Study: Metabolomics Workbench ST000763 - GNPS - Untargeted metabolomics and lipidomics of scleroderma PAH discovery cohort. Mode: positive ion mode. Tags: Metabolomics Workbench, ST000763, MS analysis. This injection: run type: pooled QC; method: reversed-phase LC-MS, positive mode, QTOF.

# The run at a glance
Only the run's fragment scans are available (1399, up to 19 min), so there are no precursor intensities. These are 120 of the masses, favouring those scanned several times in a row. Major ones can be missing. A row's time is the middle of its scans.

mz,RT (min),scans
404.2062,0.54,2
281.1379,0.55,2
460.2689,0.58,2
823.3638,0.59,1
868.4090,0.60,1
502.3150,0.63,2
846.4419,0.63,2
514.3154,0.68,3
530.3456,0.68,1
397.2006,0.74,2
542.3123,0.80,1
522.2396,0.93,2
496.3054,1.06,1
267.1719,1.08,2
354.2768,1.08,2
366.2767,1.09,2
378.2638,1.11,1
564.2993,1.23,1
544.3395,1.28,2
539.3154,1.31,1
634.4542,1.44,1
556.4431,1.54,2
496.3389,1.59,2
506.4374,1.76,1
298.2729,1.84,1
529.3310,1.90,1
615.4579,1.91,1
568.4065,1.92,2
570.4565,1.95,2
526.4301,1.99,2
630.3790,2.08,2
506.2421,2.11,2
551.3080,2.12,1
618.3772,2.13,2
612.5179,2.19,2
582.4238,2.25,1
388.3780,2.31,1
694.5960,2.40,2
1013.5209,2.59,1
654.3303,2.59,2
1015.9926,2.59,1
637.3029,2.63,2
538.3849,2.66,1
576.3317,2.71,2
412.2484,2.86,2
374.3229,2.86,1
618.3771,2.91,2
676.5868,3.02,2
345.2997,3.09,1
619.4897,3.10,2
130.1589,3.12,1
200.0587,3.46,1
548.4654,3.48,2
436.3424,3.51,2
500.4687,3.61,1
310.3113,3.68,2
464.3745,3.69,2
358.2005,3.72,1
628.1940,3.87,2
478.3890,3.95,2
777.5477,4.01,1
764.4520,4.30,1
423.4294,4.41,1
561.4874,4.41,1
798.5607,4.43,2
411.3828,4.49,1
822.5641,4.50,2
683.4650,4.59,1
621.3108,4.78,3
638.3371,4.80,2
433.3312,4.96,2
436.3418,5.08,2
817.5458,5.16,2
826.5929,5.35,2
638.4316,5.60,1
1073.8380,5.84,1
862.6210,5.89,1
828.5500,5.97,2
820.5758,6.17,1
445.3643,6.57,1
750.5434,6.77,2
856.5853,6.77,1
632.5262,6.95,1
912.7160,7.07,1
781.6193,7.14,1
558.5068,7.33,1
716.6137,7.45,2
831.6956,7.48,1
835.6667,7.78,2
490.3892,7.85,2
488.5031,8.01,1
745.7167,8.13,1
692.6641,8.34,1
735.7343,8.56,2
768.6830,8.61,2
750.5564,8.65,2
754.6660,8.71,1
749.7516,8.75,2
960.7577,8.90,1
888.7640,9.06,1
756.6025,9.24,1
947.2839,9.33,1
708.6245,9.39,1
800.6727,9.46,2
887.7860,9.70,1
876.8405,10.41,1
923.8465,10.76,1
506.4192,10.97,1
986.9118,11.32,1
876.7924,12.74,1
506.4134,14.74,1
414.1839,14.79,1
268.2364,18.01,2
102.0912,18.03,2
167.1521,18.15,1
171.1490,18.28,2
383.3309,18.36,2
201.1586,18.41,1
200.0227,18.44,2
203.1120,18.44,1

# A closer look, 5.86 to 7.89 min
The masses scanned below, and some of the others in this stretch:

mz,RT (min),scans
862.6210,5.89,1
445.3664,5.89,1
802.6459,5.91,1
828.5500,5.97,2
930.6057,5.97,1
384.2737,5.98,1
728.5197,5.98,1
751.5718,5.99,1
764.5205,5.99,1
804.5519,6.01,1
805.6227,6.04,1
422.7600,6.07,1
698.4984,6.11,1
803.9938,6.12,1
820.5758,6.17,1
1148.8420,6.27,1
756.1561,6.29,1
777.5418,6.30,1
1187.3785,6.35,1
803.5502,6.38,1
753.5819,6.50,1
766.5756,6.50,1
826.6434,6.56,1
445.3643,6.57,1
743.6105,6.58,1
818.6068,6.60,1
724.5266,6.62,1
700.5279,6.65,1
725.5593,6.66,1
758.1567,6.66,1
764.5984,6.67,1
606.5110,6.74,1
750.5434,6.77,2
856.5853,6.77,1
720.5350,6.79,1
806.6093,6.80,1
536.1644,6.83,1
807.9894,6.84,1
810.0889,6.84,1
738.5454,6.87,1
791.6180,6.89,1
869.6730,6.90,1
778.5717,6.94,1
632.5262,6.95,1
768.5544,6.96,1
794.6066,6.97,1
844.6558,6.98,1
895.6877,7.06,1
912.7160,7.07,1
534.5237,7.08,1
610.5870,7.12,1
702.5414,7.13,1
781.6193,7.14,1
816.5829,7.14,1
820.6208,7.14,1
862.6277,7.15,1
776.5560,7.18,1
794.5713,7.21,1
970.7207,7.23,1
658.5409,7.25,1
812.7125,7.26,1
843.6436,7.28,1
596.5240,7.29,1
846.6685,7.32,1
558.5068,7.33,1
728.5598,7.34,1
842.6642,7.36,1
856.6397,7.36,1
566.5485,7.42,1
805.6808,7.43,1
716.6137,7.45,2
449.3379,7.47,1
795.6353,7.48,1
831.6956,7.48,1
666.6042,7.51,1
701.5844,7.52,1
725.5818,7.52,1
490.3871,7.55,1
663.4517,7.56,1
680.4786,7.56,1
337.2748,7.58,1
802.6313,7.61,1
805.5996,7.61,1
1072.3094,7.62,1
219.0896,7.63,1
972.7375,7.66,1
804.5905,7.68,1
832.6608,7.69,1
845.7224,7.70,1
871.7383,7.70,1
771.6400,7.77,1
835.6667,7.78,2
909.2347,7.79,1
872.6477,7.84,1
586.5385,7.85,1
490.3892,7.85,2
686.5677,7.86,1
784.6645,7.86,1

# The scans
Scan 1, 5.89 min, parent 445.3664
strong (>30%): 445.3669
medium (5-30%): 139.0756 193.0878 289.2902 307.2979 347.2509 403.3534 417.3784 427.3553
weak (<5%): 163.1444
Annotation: Ion formula C29H49O3+; adduct and structure open. This scan alone may not settle the call.

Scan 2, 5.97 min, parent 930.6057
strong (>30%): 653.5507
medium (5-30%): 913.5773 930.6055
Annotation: C49H89NO13P+; most likely C49H85O13P as [M+NH4]+. No structure assigned. Estimated probability 1.00. Class: Glycerophospholipids.

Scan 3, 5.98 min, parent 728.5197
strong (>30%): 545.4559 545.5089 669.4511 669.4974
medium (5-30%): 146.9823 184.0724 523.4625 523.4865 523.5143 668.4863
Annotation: Ion formula probably C38H76NNaO8P+. Estimated probability 0.73. Class: Glycerophospholipids. This scan alone may not settle the call.
Peaks: 146.9823 C2H5NaO4P+; 545.5089 C33H70O3P+; 669.4511 C35H67NaO8P+ (C3H9N lost)

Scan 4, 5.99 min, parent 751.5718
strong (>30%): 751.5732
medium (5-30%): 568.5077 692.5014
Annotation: C41H81N2NaO6P+; most likely C41H81N2O6P as [M+Na]+. No structure assigned. Estimated probability 0.88. Class: Sphingolipids.
Peaks: 692.5014 C38H72NNaO6P+ (C3H9N lost); 751.5732 C41H81N2NaO6P+ precursor

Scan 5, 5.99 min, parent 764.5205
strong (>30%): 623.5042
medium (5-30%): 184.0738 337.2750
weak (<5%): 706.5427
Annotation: Ion formula C43H75NO8P+; adduct and structure open.

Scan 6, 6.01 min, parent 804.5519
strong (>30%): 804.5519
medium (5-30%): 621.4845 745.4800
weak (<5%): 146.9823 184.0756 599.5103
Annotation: C44H80NNaO8P+; most likely C44H80NO8P as [M+Na]+. No structure assigned. Estimated probability 0.74. Class: Glycerophospholipids.
Peaks: 146.9823 C2H5NaO4P+; 184.0756 C12H10NO+; 599.5103 C42H65NO+•; 745.4800 C41H71NaO8P+ (C3H9N lost); 804.5519 C44H80NNaO8P+ precursor

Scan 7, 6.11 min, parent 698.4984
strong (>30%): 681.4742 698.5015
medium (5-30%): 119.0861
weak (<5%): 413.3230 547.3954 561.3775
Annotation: Ion formula probably C42H68NO7+. Estimated probability 0.58.
Peaks: 119.0861 C9H11+; 681.4742 C42H65O7+ (NH3 lost); 698.5015 C42H68NO7+ precursor
Chance of each structure for C42H64O7 [M+NH4]+: 0.14 CCCCCCCCCCCCCCCCCC(=O)OCC(O)C1OC(c2ccc(C)c(C)c2)OC2COC(c3ccc(C)c(C)c3)OC21; 0.86 not listed

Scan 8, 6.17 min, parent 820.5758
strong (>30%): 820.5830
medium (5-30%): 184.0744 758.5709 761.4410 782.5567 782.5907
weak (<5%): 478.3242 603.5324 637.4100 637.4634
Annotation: Ion formula probably C45H84NNaO8P+. This ion alone may not settle the call.

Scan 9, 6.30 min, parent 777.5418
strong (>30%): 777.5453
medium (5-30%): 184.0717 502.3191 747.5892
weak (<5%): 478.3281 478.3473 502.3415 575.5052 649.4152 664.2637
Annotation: Ion formula probably C40H78N2O10P+. This scan alone may not settle the call.

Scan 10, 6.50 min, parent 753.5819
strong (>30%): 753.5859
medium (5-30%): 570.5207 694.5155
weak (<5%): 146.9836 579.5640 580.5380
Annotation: C41H83N2NaO6P+; most likely C41H83N2O6P as [M+Na]+. No structure assigned. Estimated probability 0.86. Class: Sphingolipids.
Peaks: 694.5155 C38H74NNaO6P+ (C3H9N lost); 753.5859 C41H83N2NaO6P+ precursor

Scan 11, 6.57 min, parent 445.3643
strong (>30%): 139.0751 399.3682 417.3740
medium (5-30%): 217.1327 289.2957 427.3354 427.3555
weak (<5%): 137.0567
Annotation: Ion formula probably C29H49O3+. This scan alone may not settle the call. Estimated probability 0.87.
Peaks: 139.0751 C8H11O2+; 417.3740 C28H49O2+ (CO lost)
Chance of each structure for C29H48O3 [M+H]+: 0.08 CC(=O)Oc1cc(C)c2c(c1)CCC(C)(CCCC(C)CCCC(C)CCCC(C)C)O2; 0.03 CC(=CCC1=C(C)C(=O)C2(C)OC2(C)C1=O)CCCC(C)CCCC(C)CCCC(C)C; 0.89 not listed

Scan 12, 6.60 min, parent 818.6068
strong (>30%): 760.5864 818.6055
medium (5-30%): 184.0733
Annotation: Ion formula probably C48H85NO7P+. This scan alone may not settle the call.

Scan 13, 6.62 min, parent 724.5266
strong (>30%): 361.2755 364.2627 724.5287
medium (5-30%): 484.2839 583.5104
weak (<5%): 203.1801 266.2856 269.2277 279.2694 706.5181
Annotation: A weak lead: PE O-36:5, C41H74NO7P, [M+H]+. Estimated probability 0.59.
Peaks: 203.1801 C15H23+; 266.2856 C18H36N+; 269.2277 C20H29+; 279.2694 C19H35O+; 361.2755 C23H37O3+; 484.2839 C25H43NO6P+; 583.5104 C39H67O3+; 706.5181 C41H73NO6P+ (H2O lost); 724.5287 C41H75NO7P+ precursor

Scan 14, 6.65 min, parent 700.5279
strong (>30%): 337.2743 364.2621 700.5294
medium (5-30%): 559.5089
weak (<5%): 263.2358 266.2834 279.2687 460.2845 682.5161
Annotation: A weak lead: PE O-34:3, C39H74NO7P, [M+H]+. Estimated probability 0.58.
Peaks: 337.2743 C21H37O3+; 364.2621 C18H39NO4P+; 460.2845 C23H43NO6P+; 559.5089 C37H67O3+; 700.5294 C39H75NO7P+ precursor

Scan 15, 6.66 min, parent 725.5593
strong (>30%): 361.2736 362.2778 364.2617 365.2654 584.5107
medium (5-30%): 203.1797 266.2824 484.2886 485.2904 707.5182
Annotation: Tentative formulas, best first: C41H78N2O6P+, score 0.29. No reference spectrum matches.

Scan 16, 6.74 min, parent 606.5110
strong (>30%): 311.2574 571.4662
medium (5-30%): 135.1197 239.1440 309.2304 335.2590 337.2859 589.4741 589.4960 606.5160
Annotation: Ion formula C37H68NO5+; adduct and structure open. This scan alone may not settle the call.

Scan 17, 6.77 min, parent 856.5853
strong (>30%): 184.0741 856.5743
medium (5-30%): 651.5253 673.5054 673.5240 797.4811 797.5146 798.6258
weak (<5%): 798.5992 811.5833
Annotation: C50H83NO8P+; most likely C50H82NO8P as [M+H]+. No structure assigned. Estimated probability 0.87. Class: Glycerophospholipids.
Peaks: 184.0741 C5H15NO4P+; 673.5240 C45H69O4+; 797.5146 C47H74O8P+ (C3H9N lost)

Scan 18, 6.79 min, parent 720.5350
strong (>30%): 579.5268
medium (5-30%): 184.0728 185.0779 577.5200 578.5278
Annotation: A weak lead: PE 34:1, C39H76NO8P, [M+H]+. What was isolated is the M+2 isotope of that ion. Estimated probability 0.68.

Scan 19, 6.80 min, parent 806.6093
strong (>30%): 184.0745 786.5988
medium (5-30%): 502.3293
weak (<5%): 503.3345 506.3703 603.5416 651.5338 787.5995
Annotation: The ion is best explained as C47H85NO7P+.
Peaks: 184.0745 C5H15NO4P+; 502.3293 C26H49NO6P+

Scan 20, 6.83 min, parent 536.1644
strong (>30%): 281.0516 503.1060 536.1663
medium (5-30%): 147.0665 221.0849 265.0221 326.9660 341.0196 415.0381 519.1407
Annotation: Likely siloxane background ion. Estimated probability 0.95.

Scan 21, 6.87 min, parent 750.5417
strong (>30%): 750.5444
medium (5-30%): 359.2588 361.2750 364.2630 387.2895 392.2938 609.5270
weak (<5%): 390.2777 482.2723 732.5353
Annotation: Lipid PE O-38:6 (C43H76NO7P, [M+H]+); chains and positions are not fixed. Estimated probability 0.98.
Peaks: 359.2588 C23H35O3+; 361.2750 C23H37O3+; 387.2895 C25H39O3+; 390.2777 C20H41NO4P+; 609.5270 C41H69O3+; 732.5353 C43H75NO6P+ (H2O lost); 750.5444 C43H77NO7P+ precursor

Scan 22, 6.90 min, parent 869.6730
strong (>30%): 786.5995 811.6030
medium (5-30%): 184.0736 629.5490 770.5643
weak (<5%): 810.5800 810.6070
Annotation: C49H94N2O8P+; most likely C49H90NO8P as [M+NH4]+. No structure assigned. Estimated probability 0.80.
Peaks: 184.0736 C5H15NO4P+; 786.5995 C44H85NO8P+ (C5H9N lost); 810.6070 C46H85NO8P+ (C3H9N lost); 811.6030 C45H84N2O8P+ (C4H10 lost)

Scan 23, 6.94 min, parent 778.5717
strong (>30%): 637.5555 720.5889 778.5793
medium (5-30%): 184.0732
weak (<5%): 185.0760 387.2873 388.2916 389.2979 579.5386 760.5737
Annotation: Ion formula probably C45H81NO7P+. This scan alone may not settle the call.

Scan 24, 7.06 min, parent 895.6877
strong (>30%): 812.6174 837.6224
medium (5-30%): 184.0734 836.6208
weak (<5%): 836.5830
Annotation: Ion formula probably C49H97N2NaO8P+. This ion alone may not settle the call. Estimated probability 0.62.
Peaks: 836.6208 C46H88NNaO8P+ (C3H9N lost)

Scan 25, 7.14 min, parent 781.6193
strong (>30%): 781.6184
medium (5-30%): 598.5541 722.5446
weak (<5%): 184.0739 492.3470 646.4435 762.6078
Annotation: C43H87N2NaO6P+; most likely C43H87N2O6P as [M+Na]+. No structure assigned. Estimated probability 0.96. Class: Sphingolipids.
Peaks: 598.5541 C38H73NNaO2+; 722.5446 C40H78NNaO6P+ (C3H9N lost); 781.6184 C43H87N2NaO6P+ precursor

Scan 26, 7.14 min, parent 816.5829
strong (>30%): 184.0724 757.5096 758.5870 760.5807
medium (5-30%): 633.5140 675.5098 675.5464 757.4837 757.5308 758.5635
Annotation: A weak lead: PC O-38:5, C46H84NO7P, [M+Na]+. This ion alone may not settle the call. Estimated probability 0.53.

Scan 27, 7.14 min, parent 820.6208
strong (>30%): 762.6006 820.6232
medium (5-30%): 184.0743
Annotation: Ion formula probably C48H87NO7P+. This scan alone may not settle the call.

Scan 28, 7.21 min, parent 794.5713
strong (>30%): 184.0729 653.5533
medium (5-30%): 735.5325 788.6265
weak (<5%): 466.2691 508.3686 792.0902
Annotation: Ion formula C45H81NO8P+; adduct and structure open. Estimated probability 0.98. Class: Glycerophospholipids.
Peaks: 184.0729 C5H15NO4P+; 653.5533 C43H73O4+; 735.5325 C43H76O7P+ (C2H5NO lost)

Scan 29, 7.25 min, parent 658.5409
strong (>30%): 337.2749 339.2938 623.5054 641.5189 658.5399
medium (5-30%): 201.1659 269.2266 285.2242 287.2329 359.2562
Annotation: Ion formula C41H72NO5+; adduct and structure open. Estimated probability 1.00. Class: Glycerolipids.
Peaks: 201.1659 C15H21+; 269.2266 C20H29+; 285.2242 C20H29O+; 337.2749 C21H37O3+; 339.2938 C24H37N+•; 623.5054 C41H67O4+ (H2O + NH3 lost); 641.5189 C41H69O5+ (NH3 lost); 658.5399 C41H72NO5+ precursor

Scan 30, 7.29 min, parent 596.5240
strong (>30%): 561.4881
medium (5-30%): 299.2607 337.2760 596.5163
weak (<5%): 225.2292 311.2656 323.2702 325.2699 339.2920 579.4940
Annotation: Fragments are those of a diacylglycerol. Mass fits DG 15:0_18:2, C36H66O5, as [M+NH4]+.
Peaks: 299.2607 C18H35O3+; 337.2760 C21H37O3+; 339.2920 C21H39O3+; 561.4881 C36H65O4+ (H2O + NH3 lost)

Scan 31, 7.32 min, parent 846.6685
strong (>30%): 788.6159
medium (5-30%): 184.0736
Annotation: Ion formula probably C46H93N3O8P+. This ion alone may not settle the call. Estimated probability 0.52.
Peaks: 788.6159 C44H87NO8P+ (C2H6N2 lost)

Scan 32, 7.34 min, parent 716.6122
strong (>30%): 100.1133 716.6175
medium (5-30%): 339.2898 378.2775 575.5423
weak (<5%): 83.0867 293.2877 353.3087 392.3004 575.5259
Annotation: Low-mass fragments fit 100.1133 C6H14N+, 83.0867 C6H11+. Formula: undetermined. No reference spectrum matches.

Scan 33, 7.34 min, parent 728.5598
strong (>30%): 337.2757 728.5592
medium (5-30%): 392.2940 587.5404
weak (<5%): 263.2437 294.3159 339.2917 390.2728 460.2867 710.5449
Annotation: A weak lead: PE O-36:3, C41H78NO7P, [M+H]+. Estimated probability 0.52.
Peaks: 294.3159 C20H40N+; 337.2757 C21H37O3+; 339.2917 C21H39O3+; 460.2867 C23H43NO6P+; 587.5404 C39H71O3+; 728.5592 C41H79NO7P+ precursor

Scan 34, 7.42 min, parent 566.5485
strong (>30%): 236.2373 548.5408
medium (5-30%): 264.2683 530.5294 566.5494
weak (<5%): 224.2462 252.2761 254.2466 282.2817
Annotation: A weak lead: Cer 36:1;O2, C36H71NO3, [M+H]+. Estimated probability 0.64.
Peaks: 236.2373 C16H30N+; 264.2683 C18H34N+; 282.2817 C18H36NO+; 530.5294 C36H68NO+ (2 H2O lost); 548.5408 C36H70NO2+ (H2O lost); 566.5494 C36H72NO3+ precursor

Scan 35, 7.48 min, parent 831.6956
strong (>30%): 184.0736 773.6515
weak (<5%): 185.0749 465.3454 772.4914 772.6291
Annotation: Probably SM 42:1;O3, C47H95N2O7P, as [M+H]+. This scan alone may not settle the call. Estimated probability 0.77.
Peaks: 184.0736 C5H15NO4P+; 773.6515 C44H90N2O6P+ (C3H6O lost)

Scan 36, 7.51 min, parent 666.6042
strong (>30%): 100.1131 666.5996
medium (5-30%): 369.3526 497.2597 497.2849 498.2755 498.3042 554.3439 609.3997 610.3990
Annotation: Ion formula probably C41H80NO5+.

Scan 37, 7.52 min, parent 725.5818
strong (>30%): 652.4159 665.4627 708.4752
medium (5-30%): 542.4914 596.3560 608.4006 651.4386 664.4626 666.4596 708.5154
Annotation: Ion formula probably C45H77N2O5+. This ion alone may not settle the call. Some main peaks are unassigned, so the spectrum may be mixed.

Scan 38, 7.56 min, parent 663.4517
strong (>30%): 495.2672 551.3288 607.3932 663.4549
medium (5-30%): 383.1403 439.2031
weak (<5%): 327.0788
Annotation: [M+H]+, C42H63O4P, CC(C)(C)c1ccc(OP(=O)(Oc2ccc(C(C)(C)C)cc2C(C)(C)C)Oc2ccc(C(C)(C)C)cc2C(C)(C)C)c(C(C)(C)C)c1, Tris(2,4-di-tert-butylphenyl)phosphate [level 2]. Belongs to Organic acids and derivatives / Organic phosphoric acids and derivatives.
Peaks: 383.1403 C22H24O4P+; 439.2031 C26H32O4P+; 495.2672 C30H40O4P+; 551.3288 C34H48O4P+; 607.3932 C38H56O4P+ (C4H8 lost); 663.4549 C42H64O4P+ precursor

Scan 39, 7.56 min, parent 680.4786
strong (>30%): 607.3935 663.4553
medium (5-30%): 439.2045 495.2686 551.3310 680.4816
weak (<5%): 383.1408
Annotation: Appears at about the same time as scan 38, and together they fit one molecule, C42H63O4P, as [M+H]+ there and [M+NH4]+ here. Likely Tris(2,4-di-tert-butylphenyl)phosphate, CC(C)(C)c1ccc(OP(=O)(Oc2ccc(C(C)(C)C)cc2C(C)(C)C)Oc2ccc(C(C)(C)C)cc2C(C)(C)C)c(C(C)(C)C)c1 (C42H63O4P, [M+NH4]+). Estimated probability 0.73. Class: Organic phosphoric acids and derivatives.
Peaks: 439.2045 C26H32O4P+; 495.2686 C30H40O4P+; 551.3310 C34H48O4P+; 607.3935 C38H56O4P+ (C4H11N lost); 663.4553 C42H64O4P+ (NH3 lost); 680.4816 C42H67NO4P+ precursor
Chance of each structure for C42H63O4P [M+NH4]+: 0.73 Tris(2,4-di-tert-butylphenyl)phosphate, CC(C)(C)c1ccc(OP(=O)(Oc2ccc(C(C)(C)C)cc2C(C)(C)C)Oc2ccc(C(C)(C)C)cc2C(C)(C)C)c(C(C)(C)C)c1; 0.04 tris(3,5-ditert-butylphenyl) phosphate, CC(C)(C)c1cc(OP(=O)(Oc2cc(C(C)(C)C)cc(C(C)(C)C)c2)Oc2cc(C(C)(C)C)cc(C(C)(C)C)c2)cc(C(C)(C)C)c1; 0.23 not listed

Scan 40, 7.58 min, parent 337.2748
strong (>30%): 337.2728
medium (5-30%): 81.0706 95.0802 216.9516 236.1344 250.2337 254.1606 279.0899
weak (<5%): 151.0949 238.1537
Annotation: Ion formula probably C21H37O3+. This scan alone may not settle the call.

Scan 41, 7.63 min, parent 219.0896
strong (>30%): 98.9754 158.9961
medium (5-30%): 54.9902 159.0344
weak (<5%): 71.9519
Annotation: Likely metal adduct ion. Estimated probability 0.71.

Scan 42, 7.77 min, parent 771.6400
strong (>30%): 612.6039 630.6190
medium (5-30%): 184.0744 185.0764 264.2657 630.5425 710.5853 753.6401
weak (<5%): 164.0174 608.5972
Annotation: Ion formula C44H88N2O6P+; adduct and structure open. Estimated probability 0.97. Class: Organic phosphoric acids and derivatives.
Peaks: 184.0744 C5H15NO4P+; 630.6190 C42H80NO2+; 710.5853 C42H81NO5P+ (C2H7NO lost)

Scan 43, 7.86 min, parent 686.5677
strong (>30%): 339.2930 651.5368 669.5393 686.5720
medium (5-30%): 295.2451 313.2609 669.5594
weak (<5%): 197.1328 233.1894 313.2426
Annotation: Ion formula C43H76NO5+; adduct and structure open. Estimated probability 1.00. Class: Glycerolipids.
Peaks: 197.1328 C15H17+; 295.2451 C22H31+; 651.5368 C43H71O4+ (H2O + NH3 lost); 686.5720 C43H76NO5+ precursor

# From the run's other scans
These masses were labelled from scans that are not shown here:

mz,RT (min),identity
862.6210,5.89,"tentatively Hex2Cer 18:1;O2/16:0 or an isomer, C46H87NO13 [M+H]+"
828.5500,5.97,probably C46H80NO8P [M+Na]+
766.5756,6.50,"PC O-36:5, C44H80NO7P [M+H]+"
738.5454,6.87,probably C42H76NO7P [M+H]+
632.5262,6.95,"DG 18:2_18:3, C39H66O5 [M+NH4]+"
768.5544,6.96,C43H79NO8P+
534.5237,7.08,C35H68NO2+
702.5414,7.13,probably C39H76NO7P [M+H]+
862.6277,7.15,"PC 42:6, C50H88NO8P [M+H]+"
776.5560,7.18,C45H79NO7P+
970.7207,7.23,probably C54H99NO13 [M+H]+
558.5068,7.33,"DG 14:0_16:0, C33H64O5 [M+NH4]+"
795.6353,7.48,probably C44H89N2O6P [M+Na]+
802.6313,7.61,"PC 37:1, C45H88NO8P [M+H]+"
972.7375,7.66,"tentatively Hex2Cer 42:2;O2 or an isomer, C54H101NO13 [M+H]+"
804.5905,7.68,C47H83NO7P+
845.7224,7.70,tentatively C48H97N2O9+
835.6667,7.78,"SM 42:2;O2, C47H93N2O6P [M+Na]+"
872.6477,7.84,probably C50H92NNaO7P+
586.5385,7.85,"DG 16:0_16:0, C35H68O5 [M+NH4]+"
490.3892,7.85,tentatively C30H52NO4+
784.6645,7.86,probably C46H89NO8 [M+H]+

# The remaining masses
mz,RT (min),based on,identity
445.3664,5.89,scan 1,probably C29H49O3+
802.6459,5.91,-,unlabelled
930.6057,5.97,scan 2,probably C49H85O13P [M+NH4]+
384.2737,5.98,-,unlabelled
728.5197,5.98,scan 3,tentatively C38H76NNaO8P+
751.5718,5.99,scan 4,probably C41H81N2O6P [M+Na]+
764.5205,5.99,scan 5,probably C43H75NO8P+
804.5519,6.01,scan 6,probably C44H80NO8P [M+Na]+
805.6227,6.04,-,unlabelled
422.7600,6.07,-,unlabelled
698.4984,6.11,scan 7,tentatively C42H68NO7+
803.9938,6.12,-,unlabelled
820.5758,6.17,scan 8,tentatively C45H84NNaO8P+
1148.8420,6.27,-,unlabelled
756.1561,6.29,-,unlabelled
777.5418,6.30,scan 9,tentatively C40H78N2O10P+
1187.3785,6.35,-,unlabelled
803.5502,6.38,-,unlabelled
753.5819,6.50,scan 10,probably C41H83N2O6P [M+Na]+
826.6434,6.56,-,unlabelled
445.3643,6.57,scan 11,tentatively C29H49O3+
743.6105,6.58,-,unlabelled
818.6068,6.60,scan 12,tentatively C48H85NO7P+
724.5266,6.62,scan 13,"tentatively PE O-36:5, C41H74NO7P [M+H]+"
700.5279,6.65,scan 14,"tentatively PE O-34:3, C39H74NO7P [M+H]+"
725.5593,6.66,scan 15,unlabelled
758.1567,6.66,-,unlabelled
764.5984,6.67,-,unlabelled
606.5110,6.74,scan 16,probably C37H68NO5+
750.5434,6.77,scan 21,"PE O-38:6, C43H76NO7P [M+H]+"
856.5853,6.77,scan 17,probably C50H82NO8P [M+H]+
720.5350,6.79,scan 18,perhaps an isotope peak of C39H77NO8P+
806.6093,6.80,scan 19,C47H85NO7P+
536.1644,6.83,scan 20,probably a siloxane background ion
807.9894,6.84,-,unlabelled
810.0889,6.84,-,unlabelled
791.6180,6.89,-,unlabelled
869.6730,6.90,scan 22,probably C49H90NO8P [M+NH4]+
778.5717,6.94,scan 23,tentatively C45H81NO7P+
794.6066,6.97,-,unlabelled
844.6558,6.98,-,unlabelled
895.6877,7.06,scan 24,tentatively C49H97N2NaO8P+
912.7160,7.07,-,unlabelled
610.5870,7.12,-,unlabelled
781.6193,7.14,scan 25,probably C43H87N2O6P [M+Na]+
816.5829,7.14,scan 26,"tentatively PC O-38:5, C46H84NO7P [M+Na]+"
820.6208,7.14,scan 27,tentatively C48H87NO7P+
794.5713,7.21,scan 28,C45H81NO8P+
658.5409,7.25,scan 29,C41H72NO5+
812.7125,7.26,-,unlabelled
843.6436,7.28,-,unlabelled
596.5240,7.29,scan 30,"DG 15:0_18:2, C36H66O5 [M+NH4]+"
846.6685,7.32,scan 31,tentatively C46H93N3O8P+
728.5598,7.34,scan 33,"tentatively PE O-36:3, C41H78NO7P [M+H]+"
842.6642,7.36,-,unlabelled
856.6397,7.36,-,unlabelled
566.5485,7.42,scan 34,"tentatively Cer 36:1;O2, C36H71NO3 [M+H]+"
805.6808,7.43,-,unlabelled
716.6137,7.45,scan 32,unlabelled
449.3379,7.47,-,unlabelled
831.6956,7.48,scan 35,"likely SM 42:1;O3, C47H95N2O7P [M+H]+"
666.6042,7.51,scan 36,tentatively C41H80NO5+
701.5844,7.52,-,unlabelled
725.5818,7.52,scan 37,tentatively C45H77N2O5+ (the spectrum may be mixed)
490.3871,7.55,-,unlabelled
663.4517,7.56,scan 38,"putatively Tris(2,4-di-tert-butylphenyl)phosphate, C42H63O4P [M+H]+, usually a lab contaminant"
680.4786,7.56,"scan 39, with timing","probably [M+NH4]+ of the molecule that gives 663.4517 (putatively Tris(2,4-di-tert-butylphenyl)phosphate), usually a lab contaminant"
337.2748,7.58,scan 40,tentatively C21H37O3+
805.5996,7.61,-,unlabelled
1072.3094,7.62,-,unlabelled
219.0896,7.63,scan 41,probably a metal adduct ion
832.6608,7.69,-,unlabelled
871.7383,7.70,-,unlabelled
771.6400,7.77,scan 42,C44H88N2O6P+
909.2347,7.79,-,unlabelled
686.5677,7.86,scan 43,C43H76NO5+

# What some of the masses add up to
- At 7.56 min, 2 masses probably come from one molecule, putatively Tris(2,4-di-tert-butylphenyl)phosphate (C42H63O4P), usually a lab contaminant: 663.4517 [M+H]+ and 680.4786 [M+NH4]+.